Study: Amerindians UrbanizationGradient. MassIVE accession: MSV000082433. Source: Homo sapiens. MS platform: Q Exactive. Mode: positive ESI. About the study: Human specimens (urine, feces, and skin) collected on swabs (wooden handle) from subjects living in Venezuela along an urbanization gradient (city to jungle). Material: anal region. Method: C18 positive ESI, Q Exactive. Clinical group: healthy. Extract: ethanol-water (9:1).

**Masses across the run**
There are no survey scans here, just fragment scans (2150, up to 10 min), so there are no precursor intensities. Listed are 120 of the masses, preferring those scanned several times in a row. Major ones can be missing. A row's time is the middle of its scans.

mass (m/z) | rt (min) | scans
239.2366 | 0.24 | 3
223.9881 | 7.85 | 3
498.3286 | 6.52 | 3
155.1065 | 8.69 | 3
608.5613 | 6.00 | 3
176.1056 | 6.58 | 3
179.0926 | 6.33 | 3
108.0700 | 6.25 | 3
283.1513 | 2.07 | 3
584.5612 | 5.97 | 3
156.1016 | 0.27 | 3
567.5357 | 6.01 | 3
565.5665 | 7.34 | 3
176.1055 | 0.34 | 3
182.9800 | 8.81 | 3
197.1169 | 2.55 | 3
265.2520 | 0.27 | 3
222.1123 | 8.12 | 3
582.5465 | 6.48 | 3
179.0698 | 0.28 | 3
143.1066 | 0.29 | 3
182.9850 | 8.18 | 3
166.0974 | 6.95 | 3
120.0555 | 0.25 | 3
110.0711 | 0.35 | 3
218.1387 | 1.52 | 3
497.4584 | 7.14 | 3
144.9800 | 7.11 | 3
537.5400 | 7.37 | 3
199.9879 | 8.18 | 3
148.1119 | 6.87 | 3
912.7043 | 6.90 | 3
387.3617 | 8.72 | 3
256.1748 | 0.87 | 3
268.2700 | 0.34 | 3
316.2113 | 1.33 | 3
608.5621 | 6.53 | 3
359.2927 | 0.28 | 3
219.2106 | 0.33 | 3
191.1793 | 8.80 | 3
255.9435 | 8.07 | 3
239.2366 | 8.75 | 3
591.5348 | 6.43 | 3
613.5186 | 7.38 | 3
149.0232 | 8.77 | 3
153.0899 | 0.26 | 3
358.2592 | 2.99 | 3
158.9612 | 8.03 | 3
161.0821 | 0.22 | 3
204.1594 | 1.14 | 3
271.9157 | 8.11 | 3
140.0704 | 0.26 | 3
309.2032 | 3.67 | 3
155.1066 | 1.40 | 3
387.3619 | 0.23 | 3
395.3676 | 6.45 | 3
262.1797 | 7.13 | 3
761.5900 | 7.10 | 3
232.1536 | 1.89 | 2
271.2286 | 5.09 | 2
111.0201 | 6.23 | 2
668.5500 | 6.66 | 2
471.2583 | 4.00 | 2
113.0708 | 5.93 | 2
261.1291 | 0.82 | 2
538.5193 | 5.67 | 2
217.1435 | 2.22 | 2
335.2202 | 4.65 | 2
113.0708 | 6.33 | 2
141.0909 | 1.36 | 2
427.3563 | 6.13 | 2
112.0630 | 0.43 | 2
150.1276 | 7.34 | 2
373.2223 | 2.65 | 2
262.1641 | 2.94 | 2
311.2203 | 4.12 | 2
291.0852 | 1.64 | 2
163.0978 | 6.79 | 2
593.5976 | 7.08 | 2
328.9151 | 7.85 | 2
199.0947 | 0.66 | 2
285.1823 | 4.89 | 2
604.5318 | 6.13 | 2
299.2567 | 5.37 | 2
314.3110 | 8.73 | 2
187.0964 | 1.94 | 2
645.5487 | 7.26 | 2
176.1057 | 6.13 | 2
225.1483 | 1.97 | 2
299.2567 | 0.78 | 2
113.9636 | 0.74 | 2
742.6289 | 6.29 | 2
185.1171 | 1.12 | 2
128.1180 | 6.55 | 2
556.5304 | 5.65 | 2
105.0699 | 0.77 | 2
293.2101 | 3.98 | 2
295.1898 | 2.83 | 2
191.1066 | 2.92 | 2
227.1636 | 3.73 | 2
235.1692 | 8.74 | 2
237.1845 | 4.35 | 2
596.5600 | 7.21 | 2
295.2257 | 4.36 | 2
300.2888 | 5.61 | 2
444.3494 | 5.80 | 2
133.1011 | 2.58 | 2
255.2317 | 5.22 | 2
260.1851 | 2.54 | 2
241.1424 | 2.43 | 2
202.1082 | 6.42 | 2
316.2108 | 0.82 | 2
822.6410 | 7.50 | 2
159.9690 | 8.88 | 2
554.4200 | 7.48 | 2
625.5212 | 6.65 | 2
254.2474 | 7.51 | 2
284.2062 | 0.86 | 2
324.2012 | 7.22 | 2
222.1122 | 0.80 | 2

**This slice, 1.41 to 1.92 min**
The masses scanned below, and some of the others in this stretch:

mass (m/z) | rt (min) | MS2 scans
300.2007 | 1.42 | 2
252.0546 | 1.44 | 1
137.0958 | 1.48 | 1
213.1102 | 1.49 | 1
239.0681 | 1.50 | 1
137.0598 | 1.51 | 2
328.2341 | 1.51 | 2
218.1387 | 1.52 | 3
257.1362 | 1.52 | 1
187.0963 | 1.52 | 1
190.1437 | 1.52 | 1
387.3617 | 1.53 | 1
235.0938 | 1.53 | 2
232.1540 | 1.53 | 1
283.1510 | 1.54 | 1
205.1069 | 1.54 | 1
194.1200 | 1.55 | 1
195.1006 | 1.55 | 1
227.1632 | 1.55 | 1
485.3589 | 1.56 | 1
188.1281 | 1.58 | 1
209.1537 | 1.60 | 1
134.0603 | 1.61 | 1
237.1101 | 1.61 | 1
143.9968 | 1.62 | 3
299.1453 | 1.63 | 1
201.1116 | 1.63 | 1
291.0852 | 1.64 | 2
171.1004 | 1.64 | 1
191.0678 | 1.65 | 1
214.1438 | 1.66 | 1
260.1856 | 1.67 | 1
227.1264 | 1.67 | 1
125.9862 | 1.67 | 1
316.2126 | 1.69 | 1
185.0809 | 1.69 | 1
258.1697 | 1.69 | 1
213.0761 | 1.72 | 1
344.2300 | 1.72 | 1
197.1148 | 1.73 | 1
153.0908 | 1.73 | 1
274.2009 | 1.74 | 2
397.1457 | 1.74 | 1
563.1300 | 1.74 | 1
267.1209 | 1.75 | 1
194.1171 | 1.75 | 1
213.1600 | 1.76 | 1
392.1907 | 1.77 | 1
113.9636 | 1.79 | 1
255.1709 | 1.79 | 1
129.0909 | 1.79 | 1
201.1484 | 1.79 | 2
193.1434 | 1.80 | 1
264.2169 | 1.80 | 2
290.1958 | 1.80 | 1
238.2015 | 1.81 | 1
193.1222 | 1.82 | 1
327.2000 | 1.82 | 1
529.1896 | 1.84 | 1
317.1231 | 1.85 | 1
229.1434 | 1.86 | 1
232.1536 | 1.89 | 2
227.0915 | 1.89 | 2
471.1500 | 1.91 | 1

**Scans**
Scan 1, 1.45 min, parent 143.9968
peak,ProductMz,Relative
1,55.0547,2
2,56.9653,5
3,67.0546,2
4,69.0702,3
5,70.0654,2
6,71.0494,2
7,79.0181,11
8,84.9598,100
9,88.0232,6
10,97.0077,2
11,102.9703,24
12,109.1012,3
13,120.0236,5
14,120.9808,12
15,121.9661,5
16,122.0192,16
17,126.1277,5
Likely inorganic or metal-containing ion. Confidence 0.80.

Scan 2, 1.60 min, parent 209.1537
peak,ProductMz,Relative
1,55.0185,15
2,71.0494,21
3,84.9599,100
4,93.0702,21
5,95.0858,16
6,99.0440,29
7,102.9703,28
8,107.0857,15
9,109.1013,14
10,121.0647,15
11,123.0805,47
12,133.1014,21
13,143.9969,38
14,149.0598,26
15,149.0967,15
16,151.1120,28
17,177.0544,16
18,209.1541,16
Ion C13H21O2+, likely [M+H]+ of C13H20O2; structure open. Confidence 0.79.
Assigned peaks:
  55.0185 C3H3O+
  71.0494 C4H7O+
  93.0702 C7H9+
  95.0858 C7H11+
  99.0440 C5H7O2+
  107.0857 C8H11+
  109.1013 C8H13+
  121.0647 C8H9O+ (C5H12O lost)
  123.0805 C8H11O+ (C5H10O lost)
  149.0967 C10H13O+ (C3H8O lost)
  151.1120 C10H15O+ (C3H6O lost)
  209.1541 C13H21O2+ (precursor)
Structure candidates for C13H20O2 [M+H]+, most likely first:
  CC(=O)C=CC12OC1(C)CCCC2(C)C: 0.10
  CC(=O)C=CC1C(C)=CC(O)CC1(C)C: 0.06
  not listed: 0.84

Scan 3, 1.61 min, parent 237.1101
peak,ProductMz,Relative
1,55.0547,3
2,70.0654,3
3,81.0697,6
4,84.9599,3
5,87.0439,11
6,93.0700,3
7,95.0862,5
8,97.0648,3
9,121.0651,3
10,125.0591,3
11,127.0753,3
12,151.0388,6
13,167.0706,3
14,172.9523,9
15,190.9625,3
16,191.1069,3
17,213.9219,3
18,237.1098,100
Small ions: 95.0862 C7H11+, 93.0700 C7H9+, 87.0439 C4H7O2+, 81.0697 C6H9+, 70.0654 C4H8N+, 55.0547 C4H7+. Often a marker: 70.0654 (proline immonium); isomers are possible.

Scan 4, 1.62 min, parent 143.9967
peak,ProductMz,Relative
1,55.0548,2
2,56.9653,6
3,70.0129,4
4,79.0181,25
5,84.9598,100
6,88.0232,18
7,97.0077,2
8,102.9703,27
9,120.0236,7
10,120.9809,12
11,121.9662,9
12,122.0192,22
Likely inorganic or metal-containing ion. A better scan would help confirm this. Confidence 0.78.

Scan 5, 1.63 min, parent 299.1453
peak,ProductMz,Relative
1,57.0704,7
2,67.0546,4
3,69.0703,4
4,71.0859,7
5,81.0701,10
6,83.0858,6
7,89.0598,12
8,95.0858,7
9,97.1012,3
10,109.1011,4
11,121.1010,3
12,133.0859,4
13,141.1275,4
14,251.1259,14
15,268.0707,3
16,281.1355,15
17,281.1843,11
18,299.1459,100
Ion C13H24NaO6+, likely [M+Na]+ of C13H24O6; structure open. A better scan would help confirm this. Confidence 0.86.
Assigned peaks:
  57.0704 C4H9+
  67.0546 C5H7+
  69.0703 C5H9+
  71.0859 C5H11+
  81.0701 C6H9+
  83.0858 C6H11+
  89.0598 C4H9O2+
  95.0858 C7H11+
  97.1012 C7H13+
  109.1011 C8H13+
  141.1275 C9H17O+
  251.1259 C12H20NaO4+ (CH4O2 lost)
  281.1355 C13H22NaO5+ (H2O lost)
  299.1459 C13H24NaO6+ (precursor)

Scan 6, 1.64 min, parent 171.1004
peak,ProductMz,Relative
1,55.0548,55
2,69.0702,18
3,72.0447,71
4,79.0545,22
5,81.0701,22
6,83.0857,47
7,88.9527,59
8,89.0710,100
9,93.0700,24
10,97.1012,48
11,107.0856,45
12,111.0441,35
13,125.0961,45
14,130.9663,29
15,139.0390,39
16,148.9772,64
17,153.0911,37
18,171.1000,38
Ion formula C9H15O3+; adduct and structure open.

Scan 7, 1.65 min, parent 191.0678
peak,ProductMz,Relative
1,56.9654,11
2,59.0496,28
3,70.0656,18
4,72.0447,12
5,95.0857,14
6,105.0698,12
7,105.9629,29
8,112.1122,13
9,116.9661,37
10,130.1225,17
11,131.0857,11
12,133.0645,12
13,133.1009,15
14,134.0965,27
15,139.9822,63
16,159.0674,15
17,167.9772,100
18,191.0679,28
Small ions: 105.0698 C8H9+, 95.0857 C7H11+, 72.0447 C3H6NO+, 70.0656 C4H8N+, 59.0496 C3H7O+. Often a marker: 70.0656 (proline immonium); isomers are possible.

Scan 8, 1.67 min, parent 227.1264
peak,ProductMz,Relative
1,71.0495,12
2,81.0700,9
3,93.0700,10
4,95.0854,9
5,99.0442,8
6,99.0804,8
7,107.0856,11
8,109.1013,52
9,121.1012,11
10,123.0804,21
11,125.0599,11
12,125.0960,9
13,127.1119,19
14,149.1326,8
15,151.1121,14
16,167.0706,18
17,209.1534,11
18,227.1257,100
Losses from the precursor: C5H8O4 to 95.0854, C6H10O4 to 81.0700. Candidate ion formulas, none certain: C12H19O4+ 0.83. If C12H19O4+: assigned ions: 167.0706 C9H11O3+, 151.1121 C10H15O+, 149.1326 C11H17+, 127.1119 C8H15O+, 125.0960 C8H13O+, 125.0599 C7H9O2+, 123.0804 C8H11O+, 109.1013 C8H13+, 107.0856 C8H11+, 99.0804 C6H11O+, 99.0442 C5H7O2+, 95.0854 C7H11+, 93.0700 C7H9+, 81.0700 C6H9+, 71.0495 C4H7O+. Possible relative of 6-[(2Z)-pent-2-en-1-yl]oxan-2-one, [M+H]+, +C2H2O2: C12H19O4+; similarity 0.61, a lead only.

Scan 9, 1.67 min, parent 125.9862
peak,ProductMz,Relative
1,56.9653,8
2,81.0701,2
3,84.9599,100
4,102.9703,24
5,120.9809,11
Reads as calcium adduct ion (CaC3H4NO2+). Confidence 0.65.

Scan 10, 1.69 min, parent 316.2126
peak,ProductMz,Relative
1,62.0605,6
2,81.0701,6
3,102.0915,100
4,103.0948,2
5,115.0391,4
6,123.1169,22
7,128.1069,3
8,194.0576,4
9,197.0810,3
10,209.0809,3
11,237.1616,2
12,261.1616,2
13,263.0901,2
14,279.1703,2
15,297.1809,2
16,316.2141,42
Ion C16H30NO5+, likely [M+H]+ of C16H29NO5; structure open. Confidence 0.89. Class: Fatty Acyls.
Assigned peaks:
  62.0605 C2H8NO+
  81.0701 C6H9+
  102.0915 C5H12NO+
  115.0391 C5H7O3+
  123.1169 C9H15+
  316.2141 C16H30NO5+ (precursor)
Structure candidates for C16H29NO5 [M+H]+, most likely first:
  COC(=O)CCC(=O)OCCN1C(C)(C)CC(O)CC1(C)C: 0.11
  CC1(C)CC(OC(=O)CCCC(=O)O)CC(C)(C)N1CCO (in silico): 0.03
  COC(=O)CCC(=O)OC1CC(C)(C)N(CCO)C(C)(C)C1 (in silico): 0.03
  not listed: 0.83

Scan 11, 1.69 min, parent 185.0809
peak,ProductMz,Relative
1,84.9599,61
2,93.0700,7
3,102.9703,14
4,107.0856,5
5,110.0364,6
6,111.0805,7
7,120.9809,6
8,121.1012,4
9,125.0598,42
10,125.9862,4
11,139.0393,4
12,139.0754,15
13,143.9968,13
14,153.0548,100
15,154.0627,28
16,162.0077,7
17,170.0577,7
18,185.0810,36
Ion formula C9H13O4+; adduct and structure open. Confidence 1.00.
Assigned peaks:
  93.0700 C7H9+ (C2H4O4 lost)
  107.0856 C8H11+ (CH2O4 lost)
  111.0805 C7H11O+ (C2H2O3 lost)
  125.0598 C7H9O2+ (C2H4O2 lost)
  139.0393 C7H7O3+ (C2H6O lost)
  139.0754 C8H11O2+ (CH2O2 lost)
  153.0548 C8H9O3+ (CH4O lost)
  154.0627 C8H10O3+•
  185.0810 C9H13O4+ (precursor)

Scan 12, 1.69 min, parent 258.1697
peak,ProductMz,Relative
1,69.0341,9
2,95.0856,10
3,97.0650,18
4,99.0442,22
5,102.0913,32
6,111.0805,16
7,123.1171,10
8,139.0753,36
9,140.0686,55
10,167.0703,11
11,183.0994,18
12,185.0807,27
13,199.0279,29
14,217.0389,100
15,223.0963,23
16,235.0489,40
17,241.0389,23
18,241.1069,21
Ion formula probably C13H24NO4+. A better scan would help confirm this. Much of the strong signal is not assigned to this ion.

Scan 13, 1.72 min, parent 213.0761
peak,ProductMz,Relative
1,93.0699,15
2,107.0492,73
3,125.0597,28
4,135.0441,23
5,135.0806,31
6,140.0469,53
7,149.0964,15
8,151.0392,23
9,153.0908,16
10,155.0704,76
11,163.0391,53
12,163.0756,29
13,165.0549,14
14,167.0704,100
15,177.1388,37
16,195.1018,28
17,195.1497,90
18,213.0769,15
[M+H]+ of C10H12O5; best candidate, uncertain: Danielone, COc1cc(C(=O)CO)cc(OC)c1O. Confidence 0.64.
Assigned peaks:
  93.0699 C7H9+
  107.0492 C7H7O+
  125.0597 C7H9O2+ (C3H4O3 lost)
  135.0441 C8H7O2+ (C2H6O3 lost)
  135.0806 C9H11O+ (CH2O4 lost)
  140.0469 C7H8O3+•
  151.0392 C8H7O3+ (C2H6O2 lost)
  155.0704 C8H11O3+ (C2H2O2 lost)
  163.0391 C9H7O3+
  165.0549 C9H9O3+ (CH4O2 lost)
  167.0704 C9H11O3+ (CH2O2 lost)
  213.0769 C10H13O5+ (precursor)
Structure candidates for C10H12O5 [M+H]+, most likely first:
  Danielone, COc1cc(C(=O)CO)cc(OC)c1O: 0.64
  not listed: 0.36

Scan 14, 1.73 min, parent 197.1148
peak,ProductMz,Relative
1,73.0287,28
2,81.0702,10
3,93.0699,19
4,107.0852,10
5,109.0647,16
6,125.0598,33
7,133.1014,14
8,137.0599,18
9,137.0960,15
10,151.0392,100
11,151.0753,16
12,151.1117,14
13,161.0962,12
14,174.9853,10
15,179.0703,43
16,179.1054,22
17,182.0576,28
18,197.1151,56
Ion formula probably C9H18NaO3+. The call may need more than this one scan.

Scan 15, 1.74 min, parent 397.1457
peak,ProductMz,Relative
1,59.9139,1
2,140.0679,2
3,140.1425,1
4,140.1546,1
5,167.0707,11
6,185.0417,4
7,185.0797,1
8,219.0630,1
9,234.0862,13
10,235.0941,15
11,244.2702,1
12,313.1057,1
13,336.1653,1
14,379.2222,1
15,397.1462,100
Tentatively Dihydrosyringin, COc1cc(CCCO)cc(OC)c1OC1OC(CO)C(O)C(O)C1O or a related isomer (C17H26O9, [M+Na]+). Confidence 0.51.
Assigned peaks:
  167.0707 C9H11O3+
  185.0417 C6H10NaO5+
  185.0797 C9H13O4+
  219.0630 C10H12NaO4+
  234.0862 C11H15NaO4+•
  235.0941 C11H16NaO4+
  397.1462 C17H26NaO9+ (precursor)
Structure candidates for C17H26O9 [M+Na]+, most likely first:
  Dihydrosyringin, COc1cc(CCCO)cc(OC)c1OC1OC(CO)C(O)C(O)C1O: 0.41
  not listed: 0.59

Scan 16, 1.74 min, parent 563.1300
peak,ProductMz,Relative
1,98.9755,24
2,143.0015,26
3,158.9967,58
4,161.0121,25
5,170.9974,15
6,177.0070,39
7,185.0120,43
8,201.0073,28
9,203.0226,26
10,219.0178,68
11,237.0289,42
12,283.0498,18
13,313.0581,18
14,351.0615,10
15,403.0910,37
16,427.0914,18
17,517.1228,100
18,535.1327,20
Losses from the precursor: CH2O2 to 517.1228. Candidate ion formulas, none certain: C19H33O15P2+ 0.10.

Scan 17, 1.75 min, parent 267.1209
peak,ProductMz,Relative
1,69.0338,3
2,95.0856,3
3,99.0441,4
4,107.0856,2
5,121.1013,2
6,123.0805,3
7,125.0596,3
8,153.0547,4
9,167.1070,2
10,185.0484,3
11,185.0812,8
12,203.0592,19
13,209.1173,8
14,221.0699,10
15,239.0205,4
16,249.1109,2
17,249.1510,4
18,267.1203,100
Ion C12H20NaO5+, likely [M+Na]+ of C12H20O5; structure open. Confidence 0.74.
Assigned peaks:
  69.0338 C4H5O+
  95.0856 C7H11+
  99.0441 C5H7O2+
  107.0856 C8H11+
  123.0805 C8H11O+
  125.0596 C7H9O2+
  153.0547 C8H9O3+
  167.1070 C10H15O2+
  185.0812 C9H13O4+ (C3H7NaO lost)
  209.1173 C12H17O3+
  249.1109 C12H18NaO4+ (H2O lost)
  267.1203 C12H20NaO5+ (precursor)

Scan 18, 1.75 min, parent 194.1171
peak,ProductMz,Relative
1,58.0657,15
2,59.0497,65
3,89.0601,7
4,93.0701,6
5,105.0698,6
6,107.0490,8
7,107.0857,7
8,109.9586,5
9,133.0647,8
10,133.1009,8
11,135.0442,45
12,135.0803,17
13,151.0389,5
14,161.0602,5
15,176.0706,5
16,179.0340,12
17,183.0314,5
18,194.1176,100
Ion C11H16NO2+, likely [M+H]+ of C11H15NO2; structure open. Confidence 0.84.
Assigned peaks:
  58.0657 C3H8N+
  59.0497 C3H7O+
  93.0701 C7H9+
  105.0698 C8H9+ (C3H7NO2 lost)
  107.0490 C7H7O+ (C4H9NO lost)
  107.0857 C8H11+ (C3H5NO2 lost)
  133.0647 C9H9O+ (C2H7NO lost)
  135.0442 C8H7O2+ (C3H9N lost)
  135.0803 C9H11O+ (C2H5NO lost)
  194.1176 C11H16NO2+ (precursor)
Structure candidates for C11H15NO2 [M+H]+, most likely first:
  1,3-Benzodioxolylbutanamine, CCC(N)Cc1ccc2c(c1)OCO2: 0.08
  4-amino-2,2-dimethyl-3,4-dihydrochromen-7-ol, CC1(C)CC(N)c2ccc(O)cc2O1: 0.05
  not listed: 0.87

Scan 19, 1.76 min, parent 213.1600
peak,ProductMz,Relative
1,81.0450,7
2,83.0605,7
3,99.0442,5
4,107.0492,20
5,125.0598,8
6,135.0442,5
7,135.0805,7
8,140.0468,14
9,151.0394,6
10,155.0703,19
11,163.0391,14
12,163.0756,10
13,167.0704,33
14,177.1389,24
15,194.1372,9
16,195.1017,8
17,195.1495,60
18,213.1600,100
Ion C11H21N2O2+, likely [M+H]+ of C11H20N2O2; structure open. Confidence 0.96.
Assigned peaks:
  81.0450 C4H5N2+
  83.0605 C4H7N2+
  99.0442 C5H7O2+
  107.0492 C7H7O+
  125.0598 C7H9O2+ (C4H12N2 lost)
  135.0805 C9H11O+
  177.1389 C11H17N2+ (2 H2O lost)
  195.1495 C11H19N2O+ (H2O lost)
  213.1600 C11H21N2O2+ (precursor)

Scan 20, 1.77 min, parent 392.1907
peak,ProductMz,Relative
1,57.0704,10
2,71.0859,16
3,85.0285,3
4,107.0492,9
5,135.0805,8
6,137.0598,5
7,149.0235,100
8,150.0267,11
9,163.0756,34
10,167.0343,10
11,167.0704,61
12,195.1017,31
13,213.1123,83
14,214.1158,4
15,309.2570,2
Elutes with scan 15, and together they fit one molecule, C17H26O9, as [M+Na]+ there and [M+NH4]+ here. Tentatively Dihydrosyringin, COc1cc(CCCO)cc(OC)c1OC1OC(CO)C(O)C(O)C1O or a related isomer (C17H26O9, [M+NH4]+). Confidence 0.52.
Assigned peaks:
  57.0704 C4H9+
  71.0859 C5H11+
  107.0492 C7H7O+
  135.0805 C9H11O+
  137.0598 C8H9O2+
  149.0235 C8H5O3+
  163.0756 C10H11O2+
  167.0343 C8H7O4+
  167.0704 C9H11O3+
  195.1017 C11H15O3+
  213.1123 C11H17O4+
Structure candidates for C17H26O9 [M+NH4]+, most likely first:
  Dihydrosyringin, COc1cc(CCCO)cc(OC)c1OC1OC(CO)C(O)C(O)C1O: 0.34
  not listed: 0.66

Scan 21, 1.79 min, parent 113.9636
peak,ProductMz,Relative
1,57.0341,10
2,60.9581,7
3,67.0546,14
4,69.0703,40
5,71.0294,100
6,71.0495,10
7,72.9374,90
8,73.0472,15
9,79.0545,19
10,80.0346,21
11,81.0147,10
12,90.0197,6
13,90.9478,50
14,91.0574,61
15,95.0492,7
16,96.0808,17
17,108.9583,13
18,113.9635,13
Reads as iron adduct ion (FeC2H4NO+). A better scan would help confirm this. Confidence 0.95.

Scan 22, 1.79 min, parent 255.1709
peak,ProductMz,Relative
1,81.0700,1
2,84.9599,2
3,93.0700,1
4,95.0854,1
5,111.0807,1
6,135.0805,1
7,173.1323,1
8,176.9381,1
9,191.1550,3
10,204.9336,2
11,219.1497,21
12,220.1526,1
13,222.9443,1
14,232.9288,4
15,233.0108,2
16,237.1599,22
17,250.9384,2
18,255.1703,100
Ion formula C13H23N2O3+; adduct and structure open. Confidence 0.97.
Assigned peaks:
  81.0700 C6H9+
  93.0700 C7H9+
  95.0854 C7H11+
  111.0807 C7H11O+
  135.0805 C9H11O+
  191.1550 C12H19N2+ (CH2O2 + H2O lost)
  219.1497 C13H19N2O+ (2 H2O lost)
  237.1599 C13H21N2O2+ (H2O lost)
  255.1703 C13H23N2O3+ (precursor)

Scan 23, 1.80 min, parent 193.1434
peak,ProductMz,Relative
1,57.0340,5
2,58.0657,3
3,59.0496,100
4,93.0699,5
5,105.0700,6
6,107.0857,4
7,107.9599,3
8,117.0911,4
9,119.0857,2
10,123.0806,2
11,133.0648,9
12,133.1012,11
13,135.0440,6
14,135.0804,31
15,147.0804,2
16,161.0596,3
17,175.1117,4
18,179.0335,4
Ion C9H21O4+, likely [M+H]+ of C9H20O4; structure open. Confidence 0.97. Class: Organooxygen compounds.
Assigned peaks:
  57.0340 C3H5O+
  59.0496 C3H7O+
  93.0699 C7H9+
  105.0700 C8H9+
Structure candidates for C9H20O4 [M+H]+, most likely first:
  2-[2-(2-hydroxypropoxy)propoxy]propan-1-ol, CC(O)COC(C)COC(C)CO: 0.11
  not listed: 0.89

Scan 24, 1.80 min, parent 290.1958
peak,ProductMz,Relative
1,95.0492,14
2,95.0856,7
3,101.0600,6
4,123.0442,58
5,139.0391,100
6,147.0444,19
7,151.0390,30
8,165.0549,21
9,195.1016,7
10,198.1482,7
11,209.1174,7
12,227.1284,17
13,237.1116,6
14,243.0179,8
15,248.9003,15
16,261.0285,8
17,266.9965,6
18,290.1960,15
Ion formula probably C14H28NO5+. A better scan would help confirm this. Confidence 0.78.
Assigned peaks:
  95.0492 C6H7O+
  95.0856 C7H11+
  101.0600 C5H9O2+
  123.0442 C7H7O2+
  139.0391 C7H7O3+
  147.0444 C9H7O2+
  151.0390 C8H7O3+
  195.1016 C11H15O3+
  198.1482 C11H20NO2+ (C3H8O3 lost)
  209.1174 C12H17O3+
  227.1284 C12H19O4+
  290.1960 C14H28NO5+ (precursor)

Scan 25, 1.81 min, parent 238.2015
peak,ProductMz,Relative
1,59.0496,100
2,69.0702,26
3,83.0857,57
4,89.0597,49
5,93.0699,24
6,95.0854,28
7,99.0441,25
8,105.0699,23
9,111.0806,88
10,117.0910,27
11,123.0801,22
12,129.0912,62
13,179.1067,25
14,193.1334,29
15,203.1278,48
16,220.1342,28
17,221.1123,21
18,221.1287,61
Ion C11H28NO4+, likely [M+NH4]+ of C11H24O4; structure open. A better scan would help confirm this. Confidence 0.72.
Assigned peaks:
  59.0496 C3H7O+
  69.0702 C5H9+
  83.0857 C6H11+
  89.0597 C4H9O2+
  93.0699 C7H9+
  95.0854 C7H11+
  99.0441 C5H7O2+
  105.0699 C8H9+
  111.0806 C7H11O+
  117.0910 C6H13O2+
  123.0801 C8H11O+
  129.0912 C7H13O2+

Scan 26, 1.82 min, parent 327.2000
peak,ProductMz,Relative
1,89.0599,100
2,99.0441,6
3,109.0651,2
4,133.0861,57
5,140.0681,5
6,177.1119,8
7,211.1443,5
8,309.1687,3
[M+H]+ of C14H30O8, probably heptaethylene glycol, OCCOCCOCCOCCOCCOCCOCCO. Confidence 0.77. Class: Organooxygen compounds.
Assigned peaks:
  89.0599 C4H9O2+
  99.0441 C5H7O2+
  177.1119 C8H17O4+
Structure candidates for C14H30O8 [M+H]+, most likely first:
  heptaethylene glycol, OCCOCCOCCOCCOCCOCCOCCO: 0.77
  not listed: 0.23

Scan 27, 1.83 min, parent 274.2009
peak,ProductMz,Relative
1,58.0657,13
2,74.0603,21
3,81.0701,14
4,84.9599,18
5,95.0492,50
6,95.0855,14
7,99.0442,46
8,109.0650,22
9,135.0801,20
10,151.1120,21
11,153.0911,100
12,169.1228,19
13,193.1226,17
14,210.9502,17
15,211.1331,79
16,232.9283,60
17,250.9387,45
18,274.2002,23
Ion formula C14H28NO4+; adduct and structure open. A better scan would help confirm this. Confidence 0.95.
Assigned peaks:
  81.0701 C6H9+
  95.0492 C6H7O+
  95.0855 C7H11+
  99.0442 C5H7O2+
  109.0650 C7H9O+
  135.0801 C9H11O+
  169.1228 C10H17O2+
  193.1226 C12H17O2+
  211.1331 C12H19O3+
  274.2002 C14H28NO4+ (precursor)

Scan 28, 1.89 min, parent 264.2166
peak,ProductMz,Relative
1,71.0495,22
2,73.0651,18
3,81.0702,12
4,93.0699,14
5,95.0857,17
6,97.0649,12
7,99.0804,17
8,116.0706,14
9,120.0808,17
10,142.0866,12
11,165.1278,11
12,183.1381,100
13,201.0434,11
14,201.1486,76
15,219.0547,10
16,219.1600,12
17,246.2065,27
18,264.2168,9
Ion formula probably C13H30NO4+. Confidence 0.81.
Assigned peaks:
  71.0495 C4H7O+
  73.0651 C4H9O+
  81.0702 C6H9+
  93.0699 C7H9+
  95.0857 C7H11+
  97.0649 C6H9O+
  99.0804 C6H11O+
  165.1278 C11H17O+
  183.1381 C11H19O2+
  201.1486 C11H21O3+
  219.1600 C11H23O4+ (C2H7N lost)
  246.2065 C13H28NO3+ (H2O lost)
  264.2168 C13H30NO4+ (precursor)

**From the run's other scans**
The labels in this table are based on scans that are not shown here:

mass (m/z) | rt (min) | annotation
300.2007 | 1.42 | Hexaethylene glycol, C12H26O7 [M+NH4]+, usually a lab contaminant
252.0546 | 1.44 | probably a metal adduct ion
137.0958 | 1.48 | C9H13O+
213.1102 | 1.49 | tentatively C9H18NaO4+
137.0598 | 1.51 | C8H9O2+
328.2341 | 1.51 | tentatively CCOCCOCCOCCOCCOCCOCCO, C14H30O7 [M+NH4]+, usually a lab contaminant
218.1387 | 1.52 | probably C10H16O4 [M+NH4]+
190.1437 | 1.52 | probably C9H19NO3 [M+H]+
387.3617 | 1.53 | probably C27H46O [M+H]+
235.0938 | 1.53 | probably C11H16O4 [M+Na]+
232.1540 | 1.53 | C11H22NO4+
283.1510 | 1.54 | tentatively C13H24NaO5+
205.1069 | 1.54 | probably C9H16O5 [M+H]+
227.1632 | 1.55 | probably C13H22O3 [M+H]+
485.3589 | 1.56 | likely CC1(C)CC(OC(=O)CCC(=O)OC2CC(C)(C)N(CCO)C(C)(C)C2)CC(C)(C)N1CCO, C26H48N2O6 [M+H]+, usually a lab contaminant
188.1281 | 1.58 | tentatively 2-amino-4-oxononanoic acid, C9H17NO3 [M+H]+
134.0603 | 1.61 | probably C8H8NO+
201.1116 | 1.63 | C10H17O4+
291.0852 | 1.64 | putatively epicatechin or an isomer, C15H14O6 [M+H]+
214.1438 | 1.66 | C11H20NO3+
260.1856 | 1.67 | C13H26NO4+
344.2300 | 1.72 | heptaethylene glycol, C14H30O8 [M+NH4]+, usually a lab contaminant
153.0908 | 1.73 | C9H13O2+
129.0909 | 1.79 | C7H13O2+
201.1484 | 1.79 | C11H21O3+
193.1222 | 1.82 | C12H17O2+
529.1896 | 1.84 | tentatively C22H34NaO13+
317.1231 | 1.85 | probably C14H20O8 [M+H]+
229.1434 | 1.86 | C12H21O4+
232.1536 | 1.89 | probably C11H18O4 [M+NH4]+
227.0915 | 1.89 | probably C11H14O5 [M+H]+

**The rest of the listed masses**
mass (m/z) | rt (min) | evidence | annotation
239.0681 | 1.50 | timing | probably [M+K]+ of the molecule that gives 218.1387 (C10H16O4)
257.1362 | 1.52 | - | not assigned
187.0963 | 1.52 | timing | probably [M+H-H2O]+ of the molecule that gives 205.1069 (C9H16O5)
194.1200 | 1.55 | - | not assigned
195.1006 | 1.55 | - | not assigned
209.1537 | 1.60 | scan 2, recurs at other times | probably C13H20O2 [M+H]+ (perhaps background, or a peak's tail)
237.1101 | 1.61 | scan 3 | not assigned
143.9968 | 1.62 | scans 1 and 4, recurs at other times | probably an inorganic or metal-containing ion (perhaps background, or a peak's tail)
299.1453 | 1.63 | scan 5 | probably C13H24O6 [M+Na]+
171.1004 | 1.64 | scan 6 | probably C9H15O3+
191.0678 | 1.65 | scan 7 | not assigned
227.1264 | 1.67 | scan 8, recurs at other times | not assigned (perhaps background, or a peak's tail)
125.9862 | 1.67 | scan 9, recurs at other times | probably a calcium adduct ion (perhaps background, or a peak's tail)
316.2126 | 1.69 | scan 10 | probably C16H29NO5 [M+H]+
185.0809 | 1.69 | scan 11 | C9H13O4+
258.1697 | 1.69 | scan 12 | tentatively C13H24NO4+ (the spectrum may be mixed)
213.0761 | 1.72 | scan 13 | tentatively Danielone, C10H12O5 [M+H]+
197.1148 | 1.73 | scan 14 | tentatively C9H18NaO3+
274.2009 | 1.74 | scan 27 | probably C14H28NO4+
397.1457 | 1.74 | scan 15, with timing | probably [M+Na]+ of the molecule that gives 392.1907 (tentatively Dihydrosyringin or an isomer)
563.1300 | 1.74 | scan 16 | not assigned
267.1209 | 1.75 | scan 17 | probably C12H20O5 [M+Na]+
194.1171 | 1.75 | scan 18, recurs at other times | probably C11H15NO2 [M+H]+ (perhaps background, or a peak's tail)
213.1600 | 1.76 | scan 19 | probably C11H20N2O2 [M+H]+
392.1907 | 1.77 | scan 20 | tentatively Dihydrosyringin or an isomer, C17H26O9 [M+NH4]+
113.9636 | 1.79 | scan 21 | probably an iron adduct ion
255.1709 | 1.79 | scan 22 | C13H23N2O3+
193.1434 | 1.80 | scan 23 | probably C9H20O4 [M+H]+
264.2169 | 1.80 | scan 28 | tentatively C13H30NO4+
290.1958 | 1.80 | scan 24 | tentatively C14H28NO5+
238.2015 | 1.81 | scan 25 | probably C11H24O4 [M+NH4]+
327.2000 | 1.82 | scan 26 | likely heptaethylene glycol, C14H30O8 [M+H]+, usually a lab contaminant
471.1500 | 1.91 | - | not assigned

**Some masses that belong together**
- At 1.52 min, 2 masses probably come from one molecule, C10H16O4: 218.1387 [M+NH4]+ and 239.0681 [M+K]+.
- At 1.54 min, 2 masses probably come from one molecule, C9H16O5: 205.1069 [M+H]+ and 187.0963 [M+H-H2O]+.
- At 1.77 min, 2 masses probably come from one molecule, tentatively Dihydrosyringin or an isomer (C17H26O9): 392.1907 [M+NH4]+ and 397.1457 [M+Na]+.